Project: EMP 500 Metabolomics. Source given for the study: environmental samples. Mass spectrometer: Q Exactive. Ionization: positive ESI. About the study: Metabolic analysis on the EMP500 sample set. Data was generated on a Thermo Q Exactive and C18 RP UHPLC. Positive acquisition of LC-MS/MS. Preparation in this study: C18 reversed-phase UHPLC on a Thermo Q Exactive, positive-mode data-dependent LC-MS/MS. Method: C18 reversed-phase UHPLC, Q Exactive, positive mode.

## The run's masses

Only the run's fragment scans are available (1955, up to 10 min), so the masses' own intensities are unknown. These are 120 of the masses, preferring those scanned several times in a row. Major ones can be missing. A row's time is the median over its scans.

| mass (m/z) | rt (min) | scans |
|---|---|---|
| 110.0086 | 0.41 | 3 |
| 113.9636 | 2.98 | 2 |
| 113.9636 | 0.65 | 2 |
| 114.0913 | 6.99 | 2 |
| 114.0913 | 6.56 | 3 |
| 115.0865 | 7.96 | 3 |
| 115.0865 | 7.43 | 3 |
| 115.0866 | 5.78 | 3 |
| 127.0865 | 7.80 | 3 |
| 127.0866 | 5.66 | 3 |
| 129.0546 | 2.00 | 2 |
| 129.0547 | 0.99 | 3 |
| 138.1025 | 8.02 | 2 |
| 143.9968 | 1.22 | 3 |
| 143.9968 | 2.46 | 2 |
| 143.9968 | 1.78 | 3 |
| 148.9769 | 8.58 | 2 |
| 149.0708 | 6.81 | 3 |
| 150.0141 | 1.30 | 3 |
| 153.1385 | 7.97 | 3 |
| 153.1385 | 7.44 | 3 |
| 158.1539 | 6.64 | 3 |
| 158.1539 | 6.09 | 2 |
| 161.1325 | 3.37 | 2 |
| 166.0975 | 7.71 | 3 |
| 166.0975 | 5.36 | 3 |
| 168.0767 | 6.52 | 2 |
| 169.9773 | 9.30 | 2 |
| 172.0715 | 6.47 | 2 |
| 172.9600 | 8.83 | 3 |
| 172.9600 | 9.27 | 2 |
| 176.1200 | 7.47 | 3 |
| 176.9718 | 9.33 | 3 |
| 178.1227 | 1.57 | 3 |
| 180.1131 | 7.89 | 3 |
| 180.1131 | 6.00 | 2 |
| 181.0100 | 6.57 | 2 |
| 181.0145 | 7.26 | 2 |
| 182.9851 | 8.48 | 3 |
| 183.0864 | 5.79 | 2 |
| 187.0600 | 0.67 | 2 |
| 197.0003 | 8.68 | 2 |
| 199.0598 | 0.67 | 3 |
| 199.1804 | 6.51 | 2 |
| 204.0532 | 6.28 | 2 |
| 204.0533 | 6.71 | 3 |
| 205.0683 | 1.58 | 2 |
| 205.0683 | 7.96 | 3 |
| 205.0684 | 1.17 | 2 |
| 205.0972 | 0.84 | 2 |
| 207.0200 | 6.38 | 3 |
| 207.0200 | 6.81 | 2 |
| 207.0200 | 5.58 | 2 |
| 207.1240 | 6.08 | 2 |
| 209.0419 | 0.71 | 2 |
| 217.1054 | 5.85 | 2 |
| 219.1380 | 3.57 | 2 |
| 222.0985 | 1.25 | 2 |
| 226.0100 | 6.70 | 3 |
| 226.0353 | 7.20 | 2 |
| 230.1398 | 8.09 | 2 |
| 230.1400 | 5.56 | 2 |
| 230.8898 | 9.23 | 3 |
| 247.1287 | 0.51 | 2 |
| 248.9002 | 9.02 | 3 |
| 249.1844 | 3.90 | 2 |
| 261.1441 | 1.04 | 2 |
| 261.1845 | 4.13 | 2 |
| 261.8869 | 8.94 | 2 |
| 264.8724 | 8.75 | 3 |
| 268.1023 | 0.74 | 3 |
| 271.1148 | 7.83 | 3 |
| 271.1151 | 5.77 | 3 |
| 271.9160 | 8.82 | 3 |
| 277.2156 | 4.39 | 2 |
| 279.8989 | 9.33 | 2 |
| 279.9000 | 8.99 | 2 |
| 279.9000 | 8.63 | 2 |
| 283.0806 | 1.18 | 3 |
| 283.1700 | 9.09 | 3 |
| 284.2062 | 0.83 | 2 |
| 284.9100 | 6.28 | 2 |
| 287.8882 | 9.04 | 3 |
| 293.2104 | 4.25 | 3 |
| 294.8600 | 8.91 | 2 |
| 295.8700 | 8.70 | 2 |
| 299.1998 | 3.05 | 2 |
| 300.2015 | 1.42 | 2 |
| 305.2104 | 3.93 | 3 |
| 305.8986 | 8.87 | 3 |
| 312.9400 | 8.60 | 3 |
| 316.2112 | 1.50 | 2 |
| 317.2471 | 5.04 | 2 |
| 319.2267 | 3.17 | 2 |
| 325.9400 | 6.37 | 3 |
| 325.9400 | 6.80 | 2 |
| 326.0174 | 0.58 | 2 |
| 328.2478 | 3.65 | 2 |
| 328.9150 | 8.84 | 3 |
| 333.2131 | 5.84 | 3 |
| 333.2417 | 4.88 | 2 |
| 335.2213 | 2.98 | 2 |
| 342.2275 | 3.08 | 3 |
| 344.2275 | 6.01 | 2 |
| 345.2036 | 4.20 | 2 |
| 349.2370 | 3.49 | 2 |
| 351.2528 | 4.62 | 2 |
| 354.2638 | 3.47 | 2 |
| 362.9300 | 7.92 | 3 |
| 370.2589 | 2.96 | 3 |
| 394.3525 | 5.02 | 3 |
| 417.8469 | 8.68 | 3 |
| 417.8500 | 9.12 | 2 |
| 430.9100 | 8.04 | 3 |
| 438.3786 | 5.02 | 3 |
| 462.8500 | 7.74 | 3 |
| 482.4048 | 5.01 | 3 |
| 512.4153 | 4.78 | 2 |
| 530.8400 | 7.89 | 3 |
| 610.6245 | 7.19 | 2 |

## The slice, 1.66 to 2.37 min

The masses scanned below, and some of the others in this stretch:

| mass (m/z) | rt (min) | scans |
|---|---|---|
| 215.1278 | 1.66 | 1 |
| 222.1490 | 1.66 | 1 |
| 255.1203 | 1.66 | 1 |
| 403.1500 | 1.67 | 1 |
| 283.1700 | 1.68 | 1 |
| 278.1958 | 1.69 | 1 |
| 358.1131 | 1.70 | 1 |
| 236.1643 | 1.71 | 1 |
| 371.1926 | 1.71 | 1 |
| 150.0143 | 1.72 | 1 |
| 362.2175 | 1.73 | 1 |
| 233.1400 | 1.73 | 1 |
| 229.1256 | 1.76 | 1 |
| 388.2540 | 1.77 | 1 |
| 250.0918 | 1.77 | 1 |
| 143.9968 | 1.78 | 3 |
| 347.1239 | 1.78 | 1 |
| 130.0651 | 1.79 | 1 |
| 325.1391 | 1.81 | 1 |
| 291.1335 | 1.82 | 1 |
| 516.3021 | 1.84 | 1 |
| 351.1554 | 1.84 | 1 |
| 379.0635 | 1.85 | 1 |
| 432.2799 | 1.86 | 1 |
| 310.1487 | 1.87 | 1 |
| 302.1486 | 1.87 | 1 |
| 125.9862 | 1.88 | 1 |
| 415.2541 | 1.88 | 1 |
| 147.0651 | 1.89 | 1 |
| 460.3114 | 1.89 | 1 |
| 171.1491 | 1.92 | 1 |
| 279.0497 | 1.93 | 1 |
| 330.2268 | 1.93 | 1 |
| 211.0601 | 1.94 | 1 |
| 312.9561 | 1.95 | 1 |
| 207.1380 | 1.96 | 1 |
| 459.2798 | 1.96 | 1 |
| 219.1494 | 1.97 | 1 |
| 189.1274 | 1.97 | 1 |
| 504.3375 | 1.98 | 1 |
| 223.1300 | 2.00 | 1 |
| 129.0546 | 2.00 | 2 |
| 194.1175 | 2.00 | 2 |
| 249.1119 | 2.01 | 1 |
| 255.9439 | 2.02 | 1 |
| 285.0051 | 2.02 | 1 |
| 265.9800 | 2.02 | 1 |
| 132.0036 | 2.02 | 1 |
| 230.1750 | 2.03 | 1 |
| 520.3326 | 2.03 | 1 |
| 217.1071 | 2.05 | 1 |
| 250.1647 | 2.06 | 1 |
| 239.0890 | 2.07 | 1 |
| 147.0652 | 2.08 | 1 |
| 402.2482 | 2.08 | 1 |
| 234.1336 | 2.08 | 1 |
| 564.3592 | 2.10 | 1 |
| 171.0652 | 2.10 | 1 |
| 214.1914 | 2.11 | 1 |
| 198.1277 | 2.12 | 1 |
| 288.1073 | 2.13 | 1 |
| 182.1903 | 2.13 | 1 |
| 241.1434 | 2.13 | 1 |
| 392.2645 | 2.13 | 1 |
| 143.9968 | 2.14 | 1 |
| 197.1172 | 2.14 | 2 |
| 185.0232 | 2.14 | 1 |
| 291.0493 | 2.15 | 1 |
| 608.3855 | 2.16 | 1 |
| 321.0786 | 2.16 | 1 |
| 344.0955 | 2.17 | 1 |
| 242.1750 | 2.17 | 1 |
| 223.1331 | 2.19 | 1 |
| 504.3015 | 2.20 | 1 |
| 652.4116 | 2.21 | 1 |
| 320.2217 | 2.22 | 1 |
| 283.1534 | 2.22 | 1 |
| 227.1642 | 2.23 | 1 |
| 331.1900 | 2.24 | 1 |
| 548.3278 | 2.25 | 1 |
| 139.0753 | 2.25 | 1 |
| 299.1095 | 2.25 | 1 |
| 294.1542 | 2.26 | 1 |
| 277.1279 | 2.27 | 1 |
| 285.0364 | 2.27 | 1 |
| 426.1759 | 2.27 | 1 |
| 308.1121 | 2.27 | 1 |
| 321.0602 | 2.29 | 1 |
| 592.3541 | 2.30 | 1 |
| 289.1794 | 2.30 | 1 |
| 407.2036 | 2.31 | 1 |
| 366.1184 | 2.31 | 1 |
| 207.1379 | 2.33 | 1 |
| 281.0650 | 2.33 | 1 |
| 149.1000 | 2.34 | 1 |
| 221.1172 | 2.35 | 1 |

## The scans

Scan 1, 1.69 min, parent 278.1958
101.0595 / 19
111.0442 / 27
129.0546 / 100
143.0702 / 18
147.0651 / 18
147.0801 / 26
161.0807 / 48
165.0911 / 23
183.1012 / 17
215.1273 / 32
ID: Likely formula C13H24O5 ([M+NH4]+, ion C13H28NO5+).

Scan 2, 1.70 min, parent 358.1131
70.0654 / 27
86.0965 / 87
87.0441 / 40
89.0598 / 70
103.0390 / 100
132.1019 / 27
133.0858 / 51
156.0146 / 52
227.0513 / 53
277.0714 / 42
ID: Best ion formula, uncertain: C15H20NO9+. This ion alone may not settle the call.

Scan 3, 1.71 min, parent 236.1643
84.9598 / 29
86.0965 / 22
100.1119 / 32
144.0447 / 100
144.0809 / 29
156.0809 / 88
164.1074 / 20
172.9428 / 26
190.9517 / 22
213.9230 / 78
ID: Low-mass fragments fit 164.1074 C10H14NO+, 100.1119 C6H14N+, 86.0965 C5H12N+.

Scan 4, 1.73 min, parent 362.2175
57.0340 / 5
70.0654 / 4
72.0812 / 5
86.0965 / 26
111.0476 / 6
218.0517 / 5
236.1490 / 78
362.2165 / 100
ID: Low-mass fragments fit 86.0965 C5H12N+, 72.0812 C4H10N+, 70.0654 C4H8N+, 57.0340 C3H5O+. Tentative formulas, best first: C17H32NO7+ 0.84.

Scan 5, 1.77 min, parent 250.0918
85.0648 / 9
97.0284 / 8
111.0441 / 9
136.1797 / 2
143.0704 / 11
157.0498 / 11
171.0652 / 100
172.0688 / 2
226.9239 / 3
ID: Likely formula C9H12O7 ([M+NH4]+, ion C9H16NO7+).

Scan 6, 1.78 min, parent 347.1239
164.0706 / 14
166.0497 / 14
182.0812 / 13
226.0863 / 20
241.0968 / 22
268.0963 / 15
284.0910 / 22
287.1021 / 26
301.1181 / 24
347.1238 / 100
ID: Likely formula C17H18N2O6 ([M+H]+, ion C17H19N2O6+).

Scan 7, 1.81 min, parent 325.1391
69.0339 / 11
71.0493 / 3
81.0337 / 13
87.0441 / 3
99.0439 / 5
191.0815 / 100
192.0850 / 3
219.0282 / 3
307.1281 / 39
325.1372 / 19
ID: Losses from the precursor: H2O to 307.1281. [M+H]+ of C15H20N2O6, probably Quinoxalinedione + 2Methyl +, Cc1cc2[nH]c(=O)c(=O)n(CC(O)C(O)C(O)CO)c2cc1C. Class: Diazanaphthalenes.
Chance of each structure for C15H20N2O6 [M+H]+: Quinoxalinedione + 2Methyl +, Cc1cc2[nH]c(=O)c(=O)n(CC(O)C(O)C(O)CO)c2cc1C, p=0.83 | other, p=0.17

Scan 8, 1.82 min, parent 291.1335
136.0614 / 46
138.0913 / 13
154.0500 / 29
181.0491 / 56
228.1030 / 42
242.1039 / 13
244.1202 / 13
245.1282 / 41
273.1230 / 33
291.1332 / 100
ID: Ion formula C15H19N2O4+; adduct and structure open.

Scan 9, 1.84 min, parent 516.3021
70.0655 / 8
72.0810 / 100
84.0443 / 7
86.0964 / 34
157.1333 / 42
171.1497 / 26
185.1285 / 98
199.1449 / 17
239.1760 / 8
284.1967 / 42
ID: Likely formula C23H41N5O8 ([M+H]+, ion C23H42N5O8+). A better scan would help confirm this.

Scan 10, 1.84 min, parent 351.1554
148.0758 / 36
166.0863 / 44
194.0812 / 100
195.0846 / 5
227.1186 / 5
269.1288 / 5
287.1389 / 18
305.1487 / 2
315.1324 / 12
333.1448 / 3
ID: Losses from the precursor: CH2O2 + H2O to 287.1389, C8H13NO5 to 148.0758. Likely formula C17H22N2O6 ([M+H]+, ion C17H23N2O6+).

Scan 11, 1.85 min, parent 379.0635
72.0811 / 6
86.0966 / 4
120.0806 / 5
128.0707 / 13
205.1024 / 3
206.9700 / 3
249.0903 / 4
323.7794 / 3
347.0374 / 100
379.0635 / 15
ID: Losses from the precursor: CH4O to 347.0374. Best ion formula, uncertain: C15H16NaO10+. This ion alone may not settle the call.

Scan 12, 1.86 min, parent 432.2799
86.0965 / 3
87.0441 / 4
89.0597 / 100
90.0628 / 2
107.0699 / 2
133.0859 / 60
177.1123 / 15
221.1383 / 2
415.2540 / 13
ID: Losses from the precursor: NH3 to 415.2540. [M+NH4]+ of C18H38O10, probably Nonaethylene glycol, OCCOCCOCCOCCOCCOCCOCCOCCOCCO. Class: Organooxygen compounds.
Chance of each structure for C18H38O10 [M+NH4]+: Nonaethylene glycol, OCCOCCOCCOCCOCCOCCOCCOCCOCCO, p=0.88 | other, p=0.12

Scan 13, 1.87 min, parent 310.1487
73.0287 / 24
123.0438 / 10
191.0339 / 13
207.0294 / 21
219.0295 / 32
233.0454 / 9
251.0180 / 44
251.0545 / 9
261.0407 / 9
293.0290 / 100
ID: Low-mass fragments fit 73.0287 C3H5O2+.

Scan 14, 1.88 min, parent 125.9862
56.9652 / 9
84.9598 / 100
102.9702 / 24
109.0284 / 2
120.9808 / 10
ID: Reads as calcium adduct ion (CaC3H4NO2+).

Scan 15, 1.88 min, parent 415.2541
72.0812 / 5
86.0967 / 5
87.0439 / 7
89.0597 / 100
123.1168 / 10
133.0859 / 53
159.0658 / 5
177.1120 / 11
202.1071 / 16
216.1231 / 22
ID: Comes out with scan 12, and together they fit one molecule, C18H38O10, as [M+NH4]+ there and [M+H]+ here. [M+H]+ of C18H38O10, probably Nonaethylene glycol, OCCOCCOCCOCCOCCOCCOCCOCCOCCO.
Chance of each structure for C18H38O10 [M+H]+: Nonaethylene glycol, OCCOCCOCCOCCOCCOCCOCCOCCOCCO, p=0.73 | other, p=0.27

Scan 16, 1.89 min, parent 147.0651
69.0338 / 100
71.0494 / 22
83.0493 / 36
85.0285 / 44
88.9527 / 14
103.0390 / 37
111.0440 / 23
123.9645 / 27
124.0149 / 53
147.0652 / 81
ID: Ion formula C6H11O4+; adduct and structure open. May be an in-source fragment.

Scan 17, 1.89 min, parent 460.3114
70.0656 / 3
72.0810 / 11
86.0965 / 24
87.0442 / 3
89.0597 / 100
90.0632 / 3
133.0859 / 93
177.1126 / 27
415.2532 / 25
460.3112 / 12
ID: Losses from the precursor: C2H7N to 415.2532. Best ion formula, uncertain: C20H46NO10+. Class: Organooxygen compounds.

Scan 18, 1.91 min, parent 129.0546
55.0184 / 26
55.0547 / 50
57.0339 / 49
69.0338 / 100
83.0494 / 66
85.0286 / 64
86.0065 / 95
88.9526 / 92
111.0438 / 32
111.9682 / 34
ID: Losses from the precursor: H2O to 111.0438, CH2O2 to 83.0494, C2H4O2 to 69.0338, C2H2O3 to 55.0547. Low-mass fragments fit 85.0286 C4H5O2+, 83.0494 C5H7O+, 69.0338 C4H5O+, 57.0339 C3H5O+, 55.0547 C4H7+.

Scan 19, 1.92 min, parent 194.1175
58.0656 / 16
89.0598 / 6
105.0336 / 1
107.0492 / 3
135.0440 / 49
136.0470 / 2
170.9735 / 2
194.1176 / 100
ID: Losses from the precursor: C3H9N to 135.0440. Likely formula C11H16NO2 ([M]+, ion C11H16NO2+).
Chance of each structure for C11H16NO2 [M]+: (4-carboxyphenyl)methyl-trimethylazanium, C[N+](C)(C)Cc1ccc(C(=O)O)cc1, p=0.57 | (3-carboxyphenyl)methyl-trimethylazanium, C[N+](C)(C)Cc1cccc(C(=O)O)c1, p=0.06 | other, p=0.37

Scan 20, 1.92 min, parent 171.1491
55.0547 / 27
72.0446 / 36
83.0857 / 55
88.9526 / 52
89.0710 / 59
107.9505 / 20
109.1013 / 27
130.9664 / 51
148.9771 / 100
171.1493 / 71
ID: Best ion formula, uncertain: C9H19N2O+.

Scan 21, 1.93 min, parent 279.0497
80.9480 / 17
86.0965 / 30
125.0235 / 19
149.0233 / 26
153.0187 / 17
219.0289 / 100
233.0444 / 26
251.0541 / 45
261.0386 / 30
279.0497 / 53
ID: Losses from the precursor: H2O to 261.0386, CO to 251.0541, CH2O2 to 233.0444, C2H4O2 to 219.0289. Low-mass fragments fit 125.0235 C6H5O3+.

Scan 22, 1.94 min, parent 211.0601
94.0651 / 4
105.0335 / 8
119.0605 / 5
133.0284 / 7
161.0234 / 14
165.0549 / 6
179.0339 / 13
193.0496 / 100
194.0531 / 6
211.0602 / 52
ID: Losses from the precursor: H2O to 193.0496, CH4O to 179.0339. [M+H]+ of C10H10O5; a weak lead is Hydroxyferulic acid, COc1cc(C=CC(=O)O)cc(O)c1O or something close to it. Class: Cinnamic acids and derivatives.
Chance of each structure for C10H10O5 [M+H]+: Hydroxyferulic acid, COc1cc(C=CC(=O)O)cc(O)c1O, p=0.10 | other, p=0.90

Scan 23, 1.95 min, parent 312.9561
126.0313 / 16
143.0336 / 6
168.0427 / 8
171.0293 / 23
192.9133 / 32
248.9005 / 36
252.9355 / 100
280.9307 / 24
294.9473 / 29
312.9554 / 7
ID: Reads as inorganic or metal-containing ion.

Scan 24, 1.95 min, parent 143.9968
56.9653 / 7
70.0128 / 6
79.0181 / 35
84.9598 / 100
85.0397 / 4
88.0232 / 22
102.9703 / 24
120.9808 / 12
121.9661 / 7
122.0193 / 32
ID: Reads as inorganic or metal-containing ion. A better scan would help confirm this.

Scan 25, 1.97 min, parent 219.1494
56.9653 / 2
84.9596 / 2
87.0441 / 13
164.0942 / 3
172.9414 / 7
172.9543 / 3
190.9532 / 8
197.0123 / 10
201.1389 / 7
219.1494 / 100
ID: Losses from the precursor: H2O to 201.1389. Best ion formula, uncertain: C13H19N2O+. This ion alone may not settle the call.

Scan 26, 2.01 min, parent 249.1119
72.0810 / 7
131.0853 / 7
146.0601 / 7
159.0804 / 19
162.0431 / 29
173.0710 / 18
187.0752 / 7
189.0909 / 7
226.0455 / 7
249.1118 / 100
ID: Losses from the precursor: C2H4O2 to 189.0909. Low-mass fragments fit 131.0853 C10H11+, 72.0810 C4H10N+.

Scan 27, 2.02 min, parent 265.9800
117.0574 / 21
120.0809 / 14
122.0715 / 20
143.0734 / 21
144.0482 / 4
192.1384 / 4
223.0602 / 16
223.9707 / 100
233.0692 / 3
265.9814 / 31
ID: Losses from the precursor: C2H2O to 223.9707. Best ion formula, uncertain: C11H9BrNO2+. This ion alone may not settle the call.

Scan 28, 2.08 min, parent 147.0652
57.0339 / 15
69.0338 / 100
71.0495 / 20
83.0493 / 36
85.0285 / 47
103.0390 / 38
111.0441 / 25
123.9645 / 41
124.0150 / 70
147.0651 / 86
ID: Ion formula C6H11O4+; adduct and structure open.
Chance of each structure: Isosorbide, OC1COC2C(O)COC12 as [M+H]+, p=0.21 | 1,5-anhydro-glucitol, OCC1OCC(O)C(O)C1O as [M+H-H2O]+, p=0.08 | Arabino-2-deoxyhexose, OCC1OC(O)CC(O)C1O as [M+H-H2O]+, p=0.07 | 2-[(1R)-1,2-dihydroxyethyl]oxolane-3,4-diol, OCC(O)C1OCC(O)C1O as [M+H-H2O]+, p=0.05 | 5-[(1R)-1,2-dihydroxyethyl]oxolane-2,4-diol, OCC(O)C1OC(O)CC1O as [M+H-H2O]+, p=0.03 | other, p=0.56

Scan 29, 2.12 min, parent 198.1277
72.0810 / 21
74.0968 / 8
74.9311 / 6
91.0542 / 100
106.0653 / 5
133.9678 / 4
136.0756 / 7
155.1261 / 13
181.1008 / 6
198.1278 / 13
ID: Ion formula C14H16N+; adduct and structure open. Class: Benzene and substituted derivatives.

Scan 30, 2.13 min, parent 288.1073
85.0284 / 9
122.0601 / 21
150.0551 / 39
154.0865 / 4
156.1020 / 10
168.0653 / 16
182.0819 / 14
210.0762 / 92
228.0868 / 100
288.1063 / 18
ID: Ion formula C12H18NO7+; adduct and structure open. Class: Carboxylic acids and derivatives.

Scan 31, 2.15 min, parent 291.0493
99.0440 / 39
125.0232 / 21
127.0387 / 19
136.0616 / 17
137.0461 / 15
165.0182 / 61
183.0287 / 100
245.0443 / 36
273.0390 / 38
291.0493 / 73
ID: Likely formula C14H10O7 ([M+H]+, ion C14H11O7+).

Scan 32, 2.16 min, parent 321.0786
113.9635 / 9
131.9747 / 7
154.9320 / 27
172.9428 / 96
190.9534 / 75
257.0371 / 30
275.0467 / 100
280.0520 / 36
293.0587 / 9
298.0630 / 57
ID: Not annotated.

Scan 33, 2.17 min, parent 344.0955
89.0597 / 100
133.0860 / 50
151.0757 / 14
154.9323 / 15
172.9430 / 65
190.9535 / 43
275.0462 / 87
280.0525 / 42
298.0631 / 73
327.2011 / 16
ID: Low-mass fragments fit 133.0860 C6H13O3+, 89.0597 C4H9O2+.

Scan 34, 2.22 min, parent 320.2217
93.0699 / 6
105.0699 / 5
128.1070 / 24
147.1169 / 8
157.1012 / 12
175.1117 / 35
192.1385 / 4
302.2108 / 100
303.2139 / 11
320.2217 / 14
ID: Likely formula C19H29NO3 ([M+H]+, ion C19H30NO3+).

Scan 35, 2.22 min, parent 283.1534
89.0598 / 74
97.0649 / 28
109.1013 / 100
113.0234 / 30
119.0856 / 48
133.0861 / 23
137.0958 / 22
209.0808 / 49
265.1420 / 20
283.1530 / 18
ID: Ion formula C15H23O5+; adduct and structure open. Class: Prenol lipids.

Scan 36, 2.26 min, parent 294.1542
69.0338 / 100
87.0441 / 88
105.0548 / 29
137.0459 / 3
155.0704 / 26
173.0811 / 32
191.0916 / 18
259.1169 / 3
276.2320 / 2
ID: Ion formula C12H24NO7+; adduct and structure open.

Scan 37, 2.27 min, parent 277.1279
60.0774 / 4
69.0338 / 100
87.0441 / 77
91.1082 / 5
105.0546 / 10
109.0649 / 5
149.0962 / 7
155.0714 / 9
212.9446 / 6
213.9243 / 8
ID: [M+H]+ of C12H20O7, probably 3R-[3R-(3R-Hydroxybutyryloxy)-butyryloxy)buteric acid, CC(O)CC(=O)OC(C)CC(=O)OC(C)CC(=O)O. Class: Carboxylic acids and derivatives.
Chance of each structure for C12H20O7 [M+H]+: 3R-[3R-(3R-Hydroxybutyryloxy)-butyryloxy)buteric acid, CC(O)CC(=O)OC(C)CC(=O)OC(C)CC(=O)O, p=0.74 | other, p=0.26

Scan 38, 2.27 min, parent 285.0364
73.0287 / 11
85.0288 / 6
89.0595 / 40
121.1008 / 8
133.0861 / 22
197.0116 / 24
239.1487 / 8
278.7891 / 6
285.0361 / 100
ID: Low-mass fragments fit 133.0861 C6H13O3+, 89.0595 C4H9O2+, 85.0288 C4H5O2+, 73.0287 C3H5O2+.

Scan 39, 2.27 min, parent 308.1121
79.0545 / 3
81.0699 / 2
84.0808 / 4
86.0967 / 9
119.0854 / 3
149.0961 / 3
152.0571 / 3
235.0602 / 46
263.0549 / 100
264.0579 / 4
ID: Losses from the precursor: C2H7N to 263.0549. Low-mass fragments fit 86.0967 C5H12N+. Tentative formulas, best first: C15H18NO6+ 0.73. Top candidate: [M+H]+ of C15H17NO6.

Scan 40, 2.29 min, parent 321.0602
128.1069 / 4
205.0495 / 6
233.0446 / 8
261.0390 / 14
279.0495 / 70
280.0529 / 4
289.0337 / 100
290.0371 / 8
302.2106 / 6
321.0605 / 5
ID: Ion formula C15H13O8+; adduct and structure open.

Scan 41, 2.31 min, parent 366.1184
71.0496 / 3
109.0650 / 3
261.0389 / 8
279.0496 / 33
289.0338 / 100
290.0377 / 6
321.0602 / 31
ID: The ion is best explained as C17H20NO8+.

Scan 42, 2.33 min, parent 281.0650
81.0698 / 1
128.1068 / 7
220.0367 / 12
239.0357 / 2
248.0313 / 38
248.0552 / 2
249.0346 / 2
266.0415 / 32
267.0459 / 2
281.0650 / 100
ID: Likely formula C13H12O7 ([M+H]+, ion C13H13O7+).
Chance of each structure for C13H12O7 [M+H]+: Tricrozarin b, COC1=CC(=O)c2c(O)c(OC)c(OC)c(O)c2C1=O, p=0.24 | other, p=0.76

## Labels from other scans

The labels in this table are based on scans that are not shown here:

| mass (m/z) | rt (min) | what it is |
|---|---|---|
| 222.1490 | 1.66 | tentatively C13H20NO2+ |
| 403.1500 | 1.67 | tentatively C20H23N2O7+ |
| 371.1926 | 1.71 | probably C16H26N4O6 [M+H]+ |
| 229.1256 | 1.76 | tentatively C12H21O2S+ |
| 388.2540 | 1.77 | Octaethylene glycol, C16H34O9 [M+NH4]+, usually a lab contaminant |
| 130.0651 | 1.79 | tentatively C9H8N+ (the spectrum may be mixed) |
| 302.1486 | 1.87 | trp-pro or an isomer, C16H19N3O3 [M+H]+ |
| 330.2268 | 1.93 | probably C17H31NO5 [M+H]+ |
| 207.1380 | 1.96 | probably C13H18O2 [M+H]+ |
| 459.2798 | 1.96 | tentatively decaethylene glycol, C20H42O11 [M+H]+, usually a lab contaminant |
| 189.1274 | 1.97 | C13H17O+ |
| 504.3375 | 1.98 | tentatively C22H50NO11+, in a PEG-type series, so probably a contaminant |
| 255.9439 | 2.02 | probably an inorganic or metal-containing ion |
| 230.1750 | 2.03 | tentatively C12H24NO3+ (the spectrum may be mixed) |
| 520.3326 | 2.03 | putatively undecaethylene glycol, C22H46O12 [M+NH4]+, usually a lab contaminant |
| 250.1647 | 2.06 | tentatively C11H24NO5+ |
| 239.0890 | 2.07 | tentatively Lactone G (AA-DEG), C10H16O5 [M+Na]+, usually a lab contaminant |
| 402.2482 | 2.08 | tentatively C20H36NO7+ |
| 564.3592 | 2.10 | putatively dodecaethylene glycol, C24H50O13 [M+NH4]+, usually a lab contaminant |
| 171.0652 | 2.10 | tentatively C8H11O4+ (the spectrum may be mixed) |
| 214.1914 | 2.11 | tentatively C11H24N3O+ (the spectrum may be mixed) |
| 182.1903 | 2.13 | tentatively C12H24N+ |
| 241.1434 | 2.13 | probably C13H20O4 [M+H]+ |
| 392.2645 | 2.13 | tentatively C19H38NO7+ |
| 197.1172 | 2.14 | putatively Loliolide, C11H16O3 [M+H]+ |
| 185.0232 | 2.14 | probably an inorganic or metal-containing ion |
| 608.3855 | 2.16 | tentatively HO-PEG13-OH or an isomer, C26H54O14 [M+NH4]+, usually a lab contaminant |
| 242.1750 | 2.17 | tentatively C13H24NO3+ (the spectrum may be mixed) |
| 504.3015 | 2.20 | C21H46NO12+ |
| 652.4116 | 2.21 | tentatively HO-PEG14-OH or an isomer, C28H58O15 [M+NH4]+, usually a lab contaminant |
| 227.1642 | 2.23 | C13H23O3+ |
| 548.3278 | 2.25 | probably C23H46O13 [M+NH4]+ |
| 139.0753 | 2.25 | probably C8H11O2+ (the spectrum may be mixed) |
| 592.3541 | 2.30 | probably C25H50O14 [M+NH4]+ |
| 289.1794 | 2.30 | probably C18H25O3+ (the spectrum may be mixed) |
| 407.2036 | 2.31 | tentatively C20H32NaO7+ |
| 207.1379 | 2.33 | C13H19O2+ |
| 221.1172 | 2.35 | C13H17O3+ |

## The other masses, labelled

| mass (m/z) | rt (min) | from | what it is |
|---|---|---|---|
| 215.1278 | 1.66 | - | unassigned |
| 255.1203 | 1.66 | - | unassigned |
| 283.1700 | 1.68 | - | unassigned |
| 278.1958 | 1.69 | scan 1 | probably C13H24O5 [M+NH4]+ |
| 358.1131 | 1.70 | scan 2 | tentatively C15H20NO9+ |
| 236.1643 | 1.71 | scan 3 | unassigned |
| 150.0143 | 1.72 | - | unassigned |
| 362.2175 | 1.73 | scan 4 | unassigned |
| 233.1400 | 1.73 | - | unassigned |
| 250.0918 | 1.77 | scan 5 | probably C9H12O7 [M+NH4]+ |
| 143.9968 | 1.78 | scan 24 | probably an inorganic or metal-containing ion |
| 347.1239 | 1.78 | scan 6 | probably C17H18N2O6 [M+H]+ |
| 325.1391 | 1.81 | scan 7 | likely Quinoxalinedione + 2Methyl +, C15H20N2O6 [M+H]+ |
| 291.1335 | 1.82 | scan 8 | C15H19N2O4+ |
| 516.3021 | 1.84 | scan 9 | probably C23H41N5O8 [M+H]+ |
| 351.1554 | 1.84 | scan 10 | probably C17H22N2O6 [M+H]+ |
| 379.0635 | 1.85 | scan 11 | tentatively C15H16NaO10+ |
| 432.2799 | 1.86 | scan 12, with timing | probably [M+NH4]+ of the molecule that gives 415.2541 (likely Nonaethylene glycol), usually a lab contaminant |
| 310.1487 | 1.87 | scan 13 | unassigned |
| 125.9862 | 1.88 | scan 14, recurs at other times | probably a calcium adduct ion (perhaps background, or a peak's tail) |
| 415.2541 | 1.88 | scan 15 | likely Nonaethylene glycol, C18H38O10 [M+H]+, usually a lab contaminant |
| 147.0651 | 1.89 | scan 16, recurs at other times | C6H11O4+ (perhaps background, or a peak's tail) |
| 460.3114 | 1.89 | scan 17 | tentatively C20H46NO10+, in a PEG-type series, so probably a contaminant |
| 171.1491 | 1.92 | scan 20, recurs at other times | tentatively C9H19N2O+ (perhaps background, or a peak's tail) |
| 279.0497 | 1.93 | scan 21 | unassigned |
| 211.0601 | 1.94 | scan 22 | tentatively Hydroxyferulic acid or an isomer, C10H10O5 [M+H]+ |
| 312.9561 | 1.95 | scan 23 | probably an inorganic or metal-containing ion |
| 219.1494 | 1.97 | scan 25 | tentatively C13H19N2O+ |
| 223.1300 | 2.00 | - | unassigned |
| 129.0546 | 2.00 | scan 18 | unassigned |
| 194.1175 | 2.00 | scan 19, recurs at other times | probably C11H16NO2 [M]+ (perhaps background, or a peak's tail) |
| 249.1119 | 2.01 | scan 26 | unassigned |
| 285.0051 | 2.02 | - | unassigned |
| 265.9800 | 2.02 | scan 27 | tentatively C11H9BrNO2+ |
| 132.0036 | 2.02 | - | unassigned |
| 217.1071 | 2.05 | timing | probably [M+H]+ of the molecule that gives 239.0890 (tentatively Lactone G (AA-DEG)), usually a lab contaminant |
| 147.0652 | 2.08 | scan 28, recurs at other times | C6H11O4+ (perhaps background, or a peak's tail) |
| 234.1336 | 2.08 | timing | probably [M+NH4]+ of the molecule that gives 239.0890 (tentatively Lactone G (AA-DEG)), usually a lab contaminant |
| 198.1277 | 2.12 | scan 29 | C14H16N+ |
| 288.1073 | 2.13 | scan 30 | C12H18NO7+ |
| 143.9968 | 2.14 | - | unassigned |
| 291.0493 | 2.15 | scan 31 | probably C14H10O7 [M+H]+ |
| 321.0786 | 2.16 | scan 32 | unassigned |
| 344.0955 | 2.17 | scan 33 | unassigned |
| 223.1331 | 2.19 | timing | probably [M+H-H2O]+ of the molecule that gives 241.1434 (C13H20O4) |
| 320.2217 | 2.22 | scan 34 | probably C19H29NO3 [M+H]+ |
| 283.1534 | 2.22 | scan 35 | C15H23O5+ |
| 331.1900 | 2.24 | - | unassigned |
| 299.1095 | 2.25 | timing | probably [M+Na]+ of the molecule that gives 277.1279 (C12H20O7) |
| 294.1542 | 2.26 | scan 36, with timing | probably [M+NH4]+ of the molecule that gives 277.1279 (C12H20O7) |
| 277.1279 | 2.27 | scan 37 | likely 3R-[3R-(3R-Hydroxybutyryloxy)-butyryloxy)buteric acid, C12H20O7 [M+H]+ |
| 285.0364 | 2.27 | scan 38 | unassigned |
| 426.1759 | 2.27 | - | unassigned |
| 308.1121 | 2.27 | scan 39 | unassigned |
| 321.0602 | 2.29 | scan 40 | C15H13O8+ |
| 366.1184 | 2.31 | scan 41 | C17H20NO8+ |
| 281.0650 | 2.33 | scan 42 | probably C13H12O7 [M+H]+ |
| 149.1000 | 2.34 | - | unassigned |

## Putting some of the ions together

- At 1.88 min, 2 masses probably come from one molecule, likely Nonaethylene glycol (C18H38O10), usually a lab contaminant: 415.2541 [M+H]+ and 432.2799 [M+NH4]+.
- At 2.07 min, 3 masses probably come from one molecule, tentatively Lactone G (AA-DEG) (C10H16O5), usually a lab contaminant: 239.0890 [M+Na]+, 217.1071 [M+H]+ and 234.1336 [M+NH4]+.
- At 2.13 min, 2 masses probably come from one molecule, C13H20O4: 241.1434 [M+H]+ and 223.1331 [M+H-H2O]+.
- At 2.27 min, 3 masses probably come from one molecule, likely 3R-[3R-(3R-Hydroxybutyryloxy)-butyryloxy)buteric acid (C12H20O7): 277.1279 [M+H]+, 299.1095 [M+Na]+ and 294.1542 [M+NH4]+.